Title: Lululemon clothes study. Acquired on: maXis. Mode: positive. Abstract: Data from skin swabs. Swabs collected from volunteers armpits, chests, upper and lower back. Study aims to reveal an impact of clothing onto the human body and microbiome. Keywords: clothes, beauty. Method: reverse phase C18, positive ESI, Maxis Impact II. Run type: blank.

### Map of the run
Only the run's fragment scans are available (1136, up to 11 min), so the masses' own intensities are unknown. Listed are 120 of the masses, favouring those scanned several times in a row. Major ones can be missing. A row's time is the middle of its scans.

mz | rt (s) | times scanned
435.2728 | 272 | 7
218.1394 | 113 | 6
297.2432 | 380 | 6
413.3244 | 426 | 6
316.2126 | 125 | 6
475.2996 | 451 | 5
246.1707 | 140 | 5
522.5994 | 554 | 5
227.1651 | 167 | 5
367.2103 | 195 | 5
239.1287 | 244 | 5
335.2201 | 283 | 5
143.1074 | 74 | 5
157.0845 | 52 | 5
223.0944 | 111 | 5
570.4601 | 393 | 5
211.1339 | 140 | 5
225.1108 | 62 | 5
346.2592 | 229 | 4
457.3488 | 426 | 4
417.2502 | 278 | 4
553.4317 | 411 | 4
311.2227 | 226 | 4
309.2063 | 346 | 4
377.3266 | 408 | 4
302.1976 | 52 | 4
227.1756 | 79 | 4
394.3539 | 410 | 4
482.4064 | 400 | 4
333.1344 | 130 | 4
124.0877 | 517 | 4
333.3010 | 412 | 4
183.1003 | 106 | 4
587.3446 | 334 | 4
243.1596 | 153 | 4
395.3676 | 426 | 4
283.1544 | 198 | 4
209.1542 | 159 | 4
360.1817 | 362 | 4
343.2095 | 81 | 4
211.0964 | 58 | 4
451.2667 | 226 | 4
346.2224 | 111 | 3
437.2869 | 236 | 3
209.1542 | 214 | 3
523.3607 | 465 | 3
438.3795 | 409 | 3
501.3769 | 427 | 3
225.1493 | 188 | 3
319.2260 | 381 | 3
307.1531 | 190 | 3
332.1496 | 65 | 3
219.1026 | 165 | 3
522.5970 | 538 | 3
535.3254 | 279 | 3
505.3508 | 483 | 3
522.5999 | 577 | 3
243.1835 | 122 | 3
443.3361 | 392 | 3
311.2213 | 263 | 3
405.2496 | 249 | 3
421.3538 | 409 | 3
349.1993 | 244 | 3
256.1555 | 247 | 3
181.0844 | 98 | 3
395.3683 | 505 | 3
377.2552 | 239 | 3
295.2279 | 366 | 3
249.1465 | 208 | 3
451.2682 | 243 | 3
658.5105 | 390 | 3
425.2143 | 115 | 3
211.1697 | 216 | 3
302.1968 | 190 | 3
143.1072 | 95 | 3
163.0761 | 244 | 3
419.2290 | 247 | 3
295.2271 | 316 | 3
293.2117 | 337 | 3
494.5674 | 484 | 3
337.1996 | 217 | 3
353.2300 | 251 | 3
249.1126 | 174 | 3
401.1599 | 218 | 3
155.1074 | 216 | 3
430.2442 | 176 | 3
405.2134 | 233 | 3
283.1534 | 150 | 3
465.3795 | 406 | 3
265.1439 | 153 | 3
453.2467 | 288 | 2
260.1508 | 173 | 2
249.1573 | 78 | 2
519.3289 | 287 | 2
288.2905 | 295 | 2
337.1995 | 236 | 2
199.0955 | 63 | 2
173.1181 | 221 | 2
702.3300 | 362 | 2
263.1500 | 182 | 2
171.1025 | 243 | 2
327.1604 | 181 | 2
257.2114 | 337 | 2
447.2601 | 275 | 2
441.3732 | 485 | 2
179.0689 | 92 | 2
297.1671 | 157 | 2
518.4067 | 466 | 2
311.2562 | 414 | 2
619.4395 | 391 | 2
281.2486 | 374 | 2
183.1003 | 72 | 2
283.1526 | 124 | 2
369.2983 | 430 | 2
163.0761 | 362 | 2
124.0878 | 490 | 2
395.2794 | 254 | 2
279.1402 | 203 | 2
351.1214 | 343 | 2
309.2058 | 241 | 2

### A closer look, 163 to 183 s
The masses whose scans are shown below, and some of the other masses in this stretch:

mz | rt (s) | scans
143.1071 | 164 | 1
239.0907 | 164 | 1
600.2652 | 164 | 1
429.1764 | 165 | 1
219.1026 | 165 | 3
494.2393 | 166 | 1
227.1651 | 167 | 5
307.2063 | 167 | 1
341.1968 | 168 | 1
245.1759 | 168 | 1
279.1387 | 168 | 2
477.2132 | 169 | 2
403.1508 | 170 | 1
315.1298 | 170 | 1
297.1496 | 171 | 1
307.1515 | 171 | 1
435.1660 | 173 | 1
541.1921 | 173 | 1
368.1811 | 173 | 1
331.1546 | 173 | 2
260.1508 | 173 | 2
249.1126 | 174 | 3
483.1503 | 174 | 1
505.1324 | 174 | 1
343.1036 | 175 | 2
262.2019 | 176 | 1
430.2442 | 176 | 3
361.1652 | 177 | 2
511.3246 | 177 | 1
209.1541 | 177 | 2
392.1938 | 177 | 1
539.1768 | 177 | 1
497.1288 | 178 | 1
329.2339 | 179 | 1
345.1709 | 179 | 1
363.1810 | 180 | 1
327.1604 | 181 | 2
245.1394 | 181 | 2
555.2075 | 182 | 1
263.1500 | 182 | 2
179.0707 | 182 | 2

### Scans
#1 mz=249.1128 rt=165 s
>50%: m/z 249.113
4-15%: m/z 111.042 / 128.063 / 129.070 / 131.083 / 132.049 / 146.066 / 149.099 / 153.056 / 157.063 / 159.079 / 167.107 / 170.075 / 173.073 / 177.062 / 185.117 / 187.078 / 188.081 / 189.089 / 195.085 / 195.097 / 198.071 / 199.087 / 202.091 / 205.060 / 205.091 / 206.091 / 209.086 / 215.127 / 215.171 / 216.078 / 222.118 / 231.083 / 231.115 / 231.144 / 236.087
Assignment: Composition C14H17O4+; not identified further. A better scan would help confirm this.

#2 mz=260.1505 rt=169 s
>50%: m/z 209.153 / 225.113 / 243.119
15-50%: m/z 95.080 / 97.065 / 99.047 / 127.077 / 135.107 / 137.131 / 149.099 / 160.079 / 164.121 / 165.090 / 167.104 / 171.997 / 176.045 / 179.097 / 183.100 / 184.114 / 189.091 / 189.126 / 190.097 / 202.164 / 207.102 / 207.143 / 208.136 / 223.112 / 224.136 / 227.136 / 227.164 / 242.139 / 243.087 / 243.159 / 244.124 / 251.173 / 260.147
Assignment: Tentative composition C12H22NO5+. A better scan would help confirm this. Much of the strong signal is not assigned to this ion.

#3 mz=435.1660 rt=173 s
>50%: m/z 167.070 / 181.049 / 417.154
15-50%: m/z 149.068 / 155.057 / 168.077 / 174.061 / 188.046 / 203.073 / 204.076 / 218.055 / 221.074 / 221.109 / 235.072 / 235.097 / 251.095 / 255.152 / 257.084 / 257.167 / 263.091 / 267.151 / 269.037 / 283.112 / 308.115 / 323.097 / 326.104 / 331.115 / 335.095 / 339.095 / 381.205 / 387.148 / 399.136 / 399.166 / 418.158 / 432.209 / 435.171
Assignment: Tentative composition C22H27O9+. A better scan would help confirm this.
Fragment ions: 167.070: C9H11O3+; 181.049: C9H9O4+; 235.097: C13H15O4+; 263.091: C14H15O5+; 283.112: C21H15O+; 331.115: C18H19O6+; 335.095: C20H15O5+; 387.148: C21H23O7+; 417.154: C22H25O8+
Ranked candidates for C22H26O9 [M+H]+: Ciwujiatone, COc1cc(C(=O)C2COC(c3cc(OC)c(O)c(OC)c3)C2CO)cc(OC)c1O (0.22); other (0.78)

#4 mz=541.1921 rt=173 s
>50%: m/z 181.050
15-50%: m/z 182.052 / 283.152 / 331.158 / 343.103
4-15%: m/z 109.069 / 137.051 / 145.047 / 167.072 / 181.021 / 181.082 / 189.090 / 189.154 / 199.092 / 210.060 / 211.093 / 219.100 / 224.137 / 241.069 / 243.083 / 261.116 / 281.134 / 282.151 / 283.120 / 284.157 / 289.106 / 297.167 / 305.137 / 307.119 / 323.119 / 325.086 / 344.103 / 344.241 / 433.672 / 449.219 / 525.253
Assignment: Tentative composition C25H33O13+.
Fragment ions: 167.072: C9H11O3+; 181.050: C9H9O4+; 189.090: C12H13O2+; 219.100: C13H15O3+; 241.069: C11H13O6+; 243.083: C18H11O+; 281.134: C22H17+; 283.120: C14H19O6+; 283.152: C15H23O5+; 289.106: C16H17O5+; 305.137: C17H21O5+; 307.119: C16H19O6+; 343.103: C15H19O9+
Ranked candidates for C25H32O13 [M+H]+: COC(=O)C1=COC(OC2OC(CO)C(O)C(O)C2O)C(CC=O)C1COC(=O)CCc1ccc(O)cc1 (0.13); other (0.87)

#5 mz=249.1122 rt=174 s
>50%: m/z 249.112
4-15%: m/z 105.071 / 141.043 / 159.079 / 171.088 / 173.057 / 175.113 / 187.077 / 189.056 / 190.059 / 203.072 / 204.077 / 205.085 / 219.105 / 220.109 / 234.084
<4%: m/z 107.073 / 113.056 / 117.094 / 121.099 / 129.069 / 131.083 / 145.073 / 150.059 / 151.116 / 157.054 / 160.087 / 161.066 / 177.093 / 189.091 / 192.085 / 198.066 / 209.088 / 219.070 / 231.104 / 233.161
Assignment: Tentative composition C14H17O4+.

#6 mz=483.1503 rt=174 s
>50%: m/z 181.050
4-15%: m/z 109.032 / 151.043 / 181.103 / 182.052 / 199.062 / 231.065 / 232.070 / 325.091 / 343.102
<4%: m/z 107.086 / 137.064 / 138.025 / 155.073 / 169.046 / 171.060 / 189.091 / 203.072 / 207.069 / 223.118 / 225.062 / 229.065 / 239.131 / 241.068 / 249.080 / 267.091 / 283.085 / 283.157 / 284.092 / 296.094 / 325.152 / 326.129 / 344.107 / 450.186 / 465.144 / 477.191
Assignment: Tentatively 4-Hydroxy-2-methoxyphenol 1-O-(6-O-syringoyl)glucoside, COc1cc(O)ccc1OC1OC(COC(=O)c2cc(OC)c(O)c(OC)c2)C(O)C(O)C1O or a related isomer (C22H26O12, [M+H]+). Class: Tannins.
Fragment ions: 181.050: C9H9O4+; 181.103: C14H13+; 199.062: C9H11O5+; 231.065: C13H11O4+; 325.091: C15H17O8+; 343.102: C15H19O9+
Ranked candidates for C22H26O12 [M+H]+: 4-Hydroxy-2-methoxyphenol 1-O-(6-O-syringoyl)glucoside, COc1cc(O)ccc1OC1OC(COC(=O)c2cc(OC)c(O)c(OC)c2)C(O)C(O)C1O (0.20); COc1cc(OC2OC(COC(=O)c3cc(OC)c(O)c(OC)c3)C(O)C(O)C2O)ccc1O (0.11); other (0.69)

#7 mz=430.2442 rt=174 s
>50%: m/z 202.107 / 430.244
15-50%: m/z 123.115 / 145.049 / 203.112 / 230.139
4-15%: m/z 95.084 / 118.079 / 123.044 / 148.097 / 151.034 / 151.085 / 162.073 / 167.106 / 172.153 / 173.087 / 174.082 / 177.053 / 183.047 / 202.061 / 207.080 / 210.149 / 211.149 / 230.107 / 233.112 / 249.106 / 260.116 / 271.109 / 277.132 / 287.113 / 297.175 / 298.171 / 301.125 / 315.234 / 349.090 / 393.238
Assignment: Tentatively COC(=O)CCC(=O)OCCN1C(C)(C)CC(OC(=O)CCC(=O)OC)CC1(C)C (C21H35NO8, [M+H]+). A better scan would help confirm this.
Fragment ions: 123.044: C7H7O2+; 145.049: C6H9O4+; 148.097: C6H14NO3+; 167.106: C10H15O2+; 177.053: C10H9O3+; 202.107: C9H16NO4+; 207.080: C15H11O+; 210.149: C12H20NO2+; 211.149: C16H19+; 230.139: C11H20NO4+; 287.113: C13H19O7+; 301.125: C14H21O7+; 430.244: C21H36NO8+ (precursor)
Ranked candidates for C21H35NO8 [M+H]+: COC(=O)CCC(=O)OCCN1C(C)(C)CC(OC(=O)CCC(=O)OC)CC1(C)C (0.55); other (0.45)

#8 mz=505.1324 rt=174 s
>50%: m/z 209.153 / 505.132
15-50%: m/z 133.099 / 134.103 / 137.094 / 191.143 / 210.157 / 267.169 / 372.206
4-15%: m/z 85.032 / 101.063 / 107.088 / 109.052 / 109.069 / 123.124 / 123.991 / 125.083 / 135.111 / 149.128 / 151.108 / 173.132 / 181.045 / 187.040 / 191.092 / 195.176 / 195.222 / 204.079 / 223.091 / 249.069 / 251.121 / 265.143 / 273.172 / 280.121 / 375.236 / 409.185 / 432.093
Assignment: Elutes with scan 6, and the two masses fit one molecule, C22H26O12, as [M+H]+ there and [M+Na]+ here. Tentatively 4-Hydroxy-2-methoxyphenol 1-O-(6-O-syringoyl)glucoside, COc1cc(O)ccc1OC1OC(COC(=O)c2cc(OC)c(O)c(OC)c2)C(O)C(O)C1O or a related isomer (C22H26O12, [M+Na]+). Class: Tannins. Another ion of the same compound would help confirm this.
Fragment ions: 151.108: C8H16NaO+; 187.040: C11H7O3+; 191.092: C8H15O5+; 505.132: C22H26NaO12+ (precursor)

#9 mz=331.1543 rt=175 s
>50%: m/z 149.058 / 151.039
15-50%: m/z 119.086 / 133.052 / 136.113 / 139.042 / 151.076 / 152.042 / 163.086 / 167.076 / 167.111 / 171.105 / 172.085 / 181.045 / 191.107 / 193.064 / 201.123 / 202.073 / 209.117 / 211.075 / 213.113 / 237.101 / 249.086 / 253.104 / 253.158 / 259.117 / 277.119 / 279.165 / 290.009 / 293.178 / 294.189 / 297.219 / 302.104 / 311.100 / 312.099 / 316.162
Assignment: Composition C19H23O5+; not identified further. A better scan would help confirm this. Much of the strong signal is not assigned to this ion.

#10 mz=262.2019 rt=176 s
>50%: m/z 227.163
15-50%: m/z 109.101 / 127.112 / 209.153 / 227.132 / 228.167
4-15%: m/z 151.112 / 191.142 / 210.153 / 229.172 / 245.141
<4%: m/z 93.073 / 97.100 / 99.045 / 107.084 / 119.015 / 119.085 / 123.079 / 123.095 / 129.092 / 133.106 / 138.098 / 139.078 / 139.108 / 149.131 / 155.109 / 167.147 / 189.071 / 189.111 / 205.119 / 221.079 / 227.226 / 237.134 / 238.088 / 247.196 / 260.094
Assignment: Likely formula C13H24O4 ([M+NH4]+, ion C13H28NO4+).
Fragment ions: 109.101: C8H13+; 127.112: C8H15O+; 151.112: C10H15O+; 191.142: C13H19O+; 209.153: C13H21O2+; 227.163: C13H23O3+

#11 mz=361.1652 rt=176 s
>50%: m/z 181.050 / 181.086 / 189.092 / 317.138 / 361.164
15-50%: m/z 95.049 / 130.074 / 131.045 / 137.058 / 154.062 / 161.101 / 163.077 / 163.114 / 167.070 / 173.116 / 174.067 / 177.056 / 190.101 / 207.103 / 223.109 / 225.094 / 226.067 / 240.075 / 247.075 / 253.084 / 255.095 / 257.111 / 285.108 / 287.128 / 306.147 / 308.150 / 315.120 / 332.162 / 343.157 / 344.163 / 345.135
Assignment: Composition C20H25O6+; not identified further.
Fragment ions: 95.049: C6H7O+; 137.058: C8H9O2+; 163.077: C10H11O2+; 167.070: C9H11O3+; 173.116: C9H17O3+; 177.056: C10H9O3+; 181.050: C9H9O4+; 181.086: C10H13O3+; 189.092: C12H13O2+; 207.103: C12H15O3+; 247.075: C17H11O2+; 287.128: C17H19O4+; 315.120: C18H19O5+; 317.138: C18H21O5+; 343.157: C20H23O5+; 345.135: C19H21O6+

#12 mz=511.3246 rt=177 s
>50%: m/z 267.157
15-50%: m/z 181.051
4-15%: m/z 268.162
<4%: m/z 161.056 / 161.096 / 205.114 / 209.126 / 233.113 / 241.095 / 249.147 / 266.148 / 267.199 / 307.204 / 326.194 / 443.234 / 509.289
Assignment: Appears at about the same time as scan 10, and together they fit one molecule, C13H24O4, as [M+NH4]+ there and [2M+Na]+ here. So this ion is probably C26H48NaO8+.
Fragment ions: 181.051: C9H9O4+

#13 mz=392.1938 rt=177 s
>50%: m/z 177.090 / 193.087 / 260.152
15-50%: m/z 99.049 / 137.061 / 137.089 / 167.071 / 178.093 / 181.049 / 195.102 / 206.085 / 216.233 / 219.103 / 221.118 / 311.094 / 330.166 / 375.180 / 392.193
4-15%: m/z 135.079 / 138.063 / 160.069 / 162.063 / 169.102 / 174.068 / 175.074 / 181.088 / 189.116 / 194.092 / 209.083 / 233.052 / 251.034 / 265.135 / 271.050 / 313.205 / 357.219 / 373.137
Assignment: Likely formula C18H25N5O5 ([M+H]+, ion C18H26N5O5+). Class: Purine nucleosides. A better scan would help confirm this.
Fragment ions: 135.079: C9H11O+; 137.061: C8H9O2+; 167.071: C9H11O3+; 169.102: C13H13+; 177.090: C11H13O2+; 193.087: C11H13O3+; 195.102: C11H15O3+; 219.103: C13H15O3+; 221.118: C13H17O3+; 260.152: C13H18N5O+; 265.135: C17H17N2O+; 392.193: C18H26N5O5+ (precursor)
Ranked candidates for C18H25N5O5 [M+H]+: CCCCCC(O)c1cnc2c3ncn(C4OC(CO)C(O)C4O)c3ncn12 (in silico) (0.16); CCCCCC(O)C#Cc1nc(N)c2ncn(C3OC(CO)C(O)C3O)c2n1 (0.09); other (0.75)

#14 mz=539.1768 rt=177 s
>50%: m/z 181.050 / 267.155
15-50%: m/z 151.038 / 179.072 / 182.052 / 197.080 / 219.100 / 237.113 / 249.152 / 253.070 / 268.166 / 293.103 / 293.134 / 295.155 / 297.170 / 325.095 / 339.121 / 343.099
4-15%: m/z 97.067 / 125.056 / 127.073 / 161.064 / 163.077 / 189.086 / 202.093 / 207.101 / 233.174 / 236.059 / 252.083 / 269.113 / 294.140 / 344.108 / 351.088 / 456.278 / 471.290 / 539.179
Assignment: Tentative composition C25H31O13+.
Fragment ions: 151.038: C8H7O3+; 163.077: C10H11O2+; 179.072: C10H11O3+; 181.050: C9H9O4+; 197.080: C10H13O4+; 207.101: C12H15O3+; 219.100: C13H15O3+; 237.113: C13H17O4+; 249.152: C15H21O3+; 253.070: C12H13O6+; 293.103: C15H17O6+; 293.134: C23H17+; 295.155: C16H23O5+; 297.170: C16H25O5+; 325.095: C15H17O8+; 339.121: C20H19O5+; 351.088: C13H19O11+; 539.179: C25H31O13+ (precursor)

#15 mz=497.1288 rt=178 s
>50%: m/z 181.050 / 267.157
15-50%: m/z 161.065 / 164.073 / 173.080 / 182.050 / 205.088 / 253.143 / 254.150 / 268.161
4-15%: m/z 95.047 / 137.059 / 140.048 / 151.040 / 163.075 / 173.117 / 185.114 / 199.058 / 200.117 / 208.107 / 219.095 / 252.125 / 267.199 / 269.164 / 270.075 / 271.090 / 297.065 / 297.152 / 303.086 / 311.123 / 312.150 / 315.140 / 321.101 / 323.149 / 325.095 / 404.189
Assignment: Tentative composition C22H25O13+. A better scan would help confirm this.

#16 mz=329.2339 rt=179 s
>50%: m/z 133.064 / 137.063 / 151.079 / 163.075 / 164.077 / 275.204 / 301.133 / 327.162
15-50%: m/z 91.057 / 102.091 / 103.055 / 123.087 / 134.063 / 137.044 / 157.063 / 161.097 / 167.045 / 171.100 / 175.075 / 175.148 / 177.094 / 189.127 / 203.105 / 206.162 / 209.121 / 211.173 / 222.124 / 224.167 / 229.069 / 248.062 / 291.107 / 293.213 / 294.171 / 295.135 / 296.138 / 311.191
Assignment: Losses from the precursor: 2 H2O to 293.213, 3 H2O to 275.204.

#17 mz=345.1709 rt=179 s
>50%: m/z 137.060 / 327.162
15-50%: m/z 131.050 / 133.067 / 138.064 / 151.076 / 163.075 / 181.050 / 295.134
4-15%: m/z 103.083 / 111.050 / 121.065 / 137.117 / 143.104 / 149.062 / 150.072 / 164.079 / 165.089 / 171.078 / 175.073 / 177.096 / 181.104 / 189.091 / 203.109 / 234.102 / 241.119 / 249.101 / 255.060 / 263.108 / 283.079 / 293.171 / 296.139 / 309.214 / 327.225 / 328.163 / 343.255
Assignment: Tentatively Secoisolariciresinol, COc1cc(CC(CO)C(CO)Cc2ccc(O)c(OC)c2)ccc1O (C20H26O6, [M+H-H2O]+). Class: Dibenzylbutane lignans.
Fragment ions: 121.065: C8H9O+; 131.050: C9H7O+; 137.060: C8H9O2+; 151.076: C9H11O2+; 163.075: C10H11O2+; 181.050: C9H9O4+; 189.091: C12H13O2+; 203.109: C13H15O2+; 263.108: C18H15O2+; 295.134: C19H19O3+; 327.162: C20H23O4+
Ranked candidates: Secoisolariciresinol, COc1cc(CC(CO)C(CO)Cc2ccc(O)c(OC)c2)ccc1O as [M+H-H2O]+ (0.57); 3,4-Divanillyltetrahydrofuran, COc1cc(CC2COCC2Cc2ccc(O)c(OC)c2)ccc1O as [M+H]+ (0.20); other (0.23)

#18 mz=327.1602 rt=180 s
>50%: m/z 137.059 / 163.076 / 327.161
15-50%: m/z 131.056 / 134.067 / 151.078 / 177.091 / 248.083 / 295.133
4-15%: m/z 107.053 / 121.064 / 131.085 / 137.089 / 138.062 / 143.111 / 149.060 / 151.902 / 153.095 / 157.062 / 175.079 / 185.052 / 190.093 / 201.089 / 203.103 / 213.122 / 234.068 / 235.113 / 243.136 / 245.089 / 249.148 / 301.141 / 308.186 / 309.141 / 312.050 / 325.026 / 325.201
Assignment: Elutes with scan 17, and the two masses fit one molecule, C20H26O6, as [M+H-H2O]+ there and [M+H-2H2O]+ here. So this ion is probably C20H23O4+.

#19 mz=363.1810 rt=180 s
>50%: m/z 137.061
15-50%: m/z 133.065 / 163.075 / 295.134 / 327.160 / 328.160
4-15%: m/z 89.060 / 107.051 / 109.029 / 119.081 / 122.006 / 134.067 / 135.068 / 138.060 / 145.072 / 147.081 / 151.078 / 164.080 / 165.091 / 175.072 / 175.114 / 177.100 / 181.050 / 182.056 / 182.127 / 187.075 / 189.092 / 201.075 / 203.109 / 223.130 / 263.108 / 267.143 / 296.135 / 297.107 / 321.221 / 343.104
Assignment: Comes out with scan 17, and the two masses fit one molecule, C20H26O6, as [M+H-H2O]+ there and [M+H]+ here. Likely Secoisolariciresinol, COc1cc(CC(CO)C(CO)Cc2ccc(O)c(OC)c2)ccc1O (C20H26O6, [M+H]+). Class: Dibenzylbutane lignans.
Fragment ions: 89.060: C4H9O2+; 107.051: C7H7O+ hydroxybenzyl; 109.029: C6H5O2+; 133.065: C9H9O+; 137.061: C8H9O2+; 147.081: C10H11O+; 163.075: C10H11O2+; 165.091: C10H13O2+; 175.114: C12H15O+; 181.050: C9H9O4+; 187.075: C12H11O2+; 189.092: C12H13O2+; 201.075: C9H13O5+; 203.109: C13H15O2+; 263.108: C18H15O2+; 295.134: C19H19O3+; 327.160: C20H23O4+
Ranked candidates for C20H26O6 [M+H]+: Secoisolariciresinol, COc1cc(CC(CO)C(CO)Cc2ccc(O)c(OC)c2)ccc1O (0.85); other (0.15)

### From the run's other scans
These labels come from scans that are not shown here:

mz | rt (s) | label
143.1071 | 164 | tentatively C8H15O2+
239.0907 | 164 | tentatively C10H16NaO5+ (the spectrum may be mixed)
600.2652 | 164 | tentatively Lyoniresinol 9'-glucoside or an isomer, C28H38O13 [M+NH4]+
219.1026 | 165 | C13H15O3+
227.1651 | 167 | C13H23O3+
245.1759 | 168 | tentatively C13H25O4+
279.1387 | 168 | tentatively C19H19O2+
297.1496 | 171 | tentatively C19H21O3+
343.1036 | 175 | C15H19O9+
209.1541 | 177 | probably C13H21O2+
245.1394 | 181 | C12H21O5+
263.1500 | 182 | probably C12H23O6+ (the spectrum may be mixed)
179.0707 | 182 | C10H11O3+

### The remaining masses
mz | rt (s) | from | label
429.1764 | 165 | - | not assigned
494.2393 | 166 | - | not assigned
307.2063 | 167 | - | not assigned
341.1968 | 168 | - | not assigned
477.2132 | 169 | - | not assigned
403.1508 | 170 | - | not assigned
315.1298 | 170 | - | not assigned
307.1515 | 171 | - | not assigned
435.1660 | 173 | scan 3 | tentatively C22H27O9+
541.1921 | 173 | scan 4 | tentatively C25H33O13+
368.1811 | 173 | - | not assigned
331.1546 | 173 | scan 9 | probably C19H23O5+ (the spectrum may be mixed)
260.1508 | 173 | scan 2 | tentatively C12H22NO5+ (the spectrum may be mixed)
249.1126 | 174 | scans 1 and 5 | probably C14H17O4+
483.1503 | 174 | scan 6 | tentatively 4-Hydroxy-2-methoxyphenol 1-O-(6-O-syringoyl)glucoside or an isomer, C22H26O12 [M+H]+
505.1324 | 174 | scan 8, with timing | probably [M+Na]+ of the molecule that gives 483.1503 (C22H26O12)
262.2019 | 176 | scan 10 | probably C13H24O4 [M+NH4]+
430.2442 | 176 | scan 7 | tentatively COC(=O)CCC(=O)OCCN1C(C)(C)CC(OC(=O)CCC(=O)OC)CC1(C)C, C21H35NO8 [M+H]+, usually a lab contaminant
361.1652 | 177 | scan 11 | C20H25O6+
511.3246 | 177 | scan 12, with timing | probably [2M+Na]+ of the molecule that gives 262.2019 (C13H24O4)
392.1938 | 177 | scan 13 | probably C18H25N5O5 [M+H]+
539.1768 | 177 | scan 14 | tentatively C25H31O13+
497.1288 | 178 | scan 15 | tentatively C22H25O13+
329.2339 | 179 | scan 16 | not assigned
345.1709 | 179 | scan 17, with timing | probably [M+H-H2O]+ of the molecule that gives 363.1810 (likely Secoisolariciresinol)
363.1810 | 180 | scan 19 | likely Secoisolariciresinol, C20H26O6 [M+H]+
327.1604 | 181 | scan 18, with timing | probably [M+H-2H2O]+ of the molecule that gives 363.1810 (likely Secoisolariciresinol)
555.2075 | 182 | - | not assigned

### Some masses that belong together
- At 174 s, 2 masses probably come from one molecule, tentatively 4-Hydroxy-2-methoxyphenol 1-O-(6-O-syringoyl)glucoside or an isomer (C22H26O12): 483.1503 [M+H]+ and 505.1324 [M+Na]+.
- At 176 s, 2 masses probably come from one molecule, C13H24O4: 262.2019 [M+NH4]+ and 511.3246 [2M+Na]+.
- At 180 s, 3 masses probably come from one molecule, likely Secoisolariciresinol (C20H26O6): 363.1810 [M+H]+, 345.1709 [M+H-H2O]+ and 327.1604 [M+H-2H2O]+.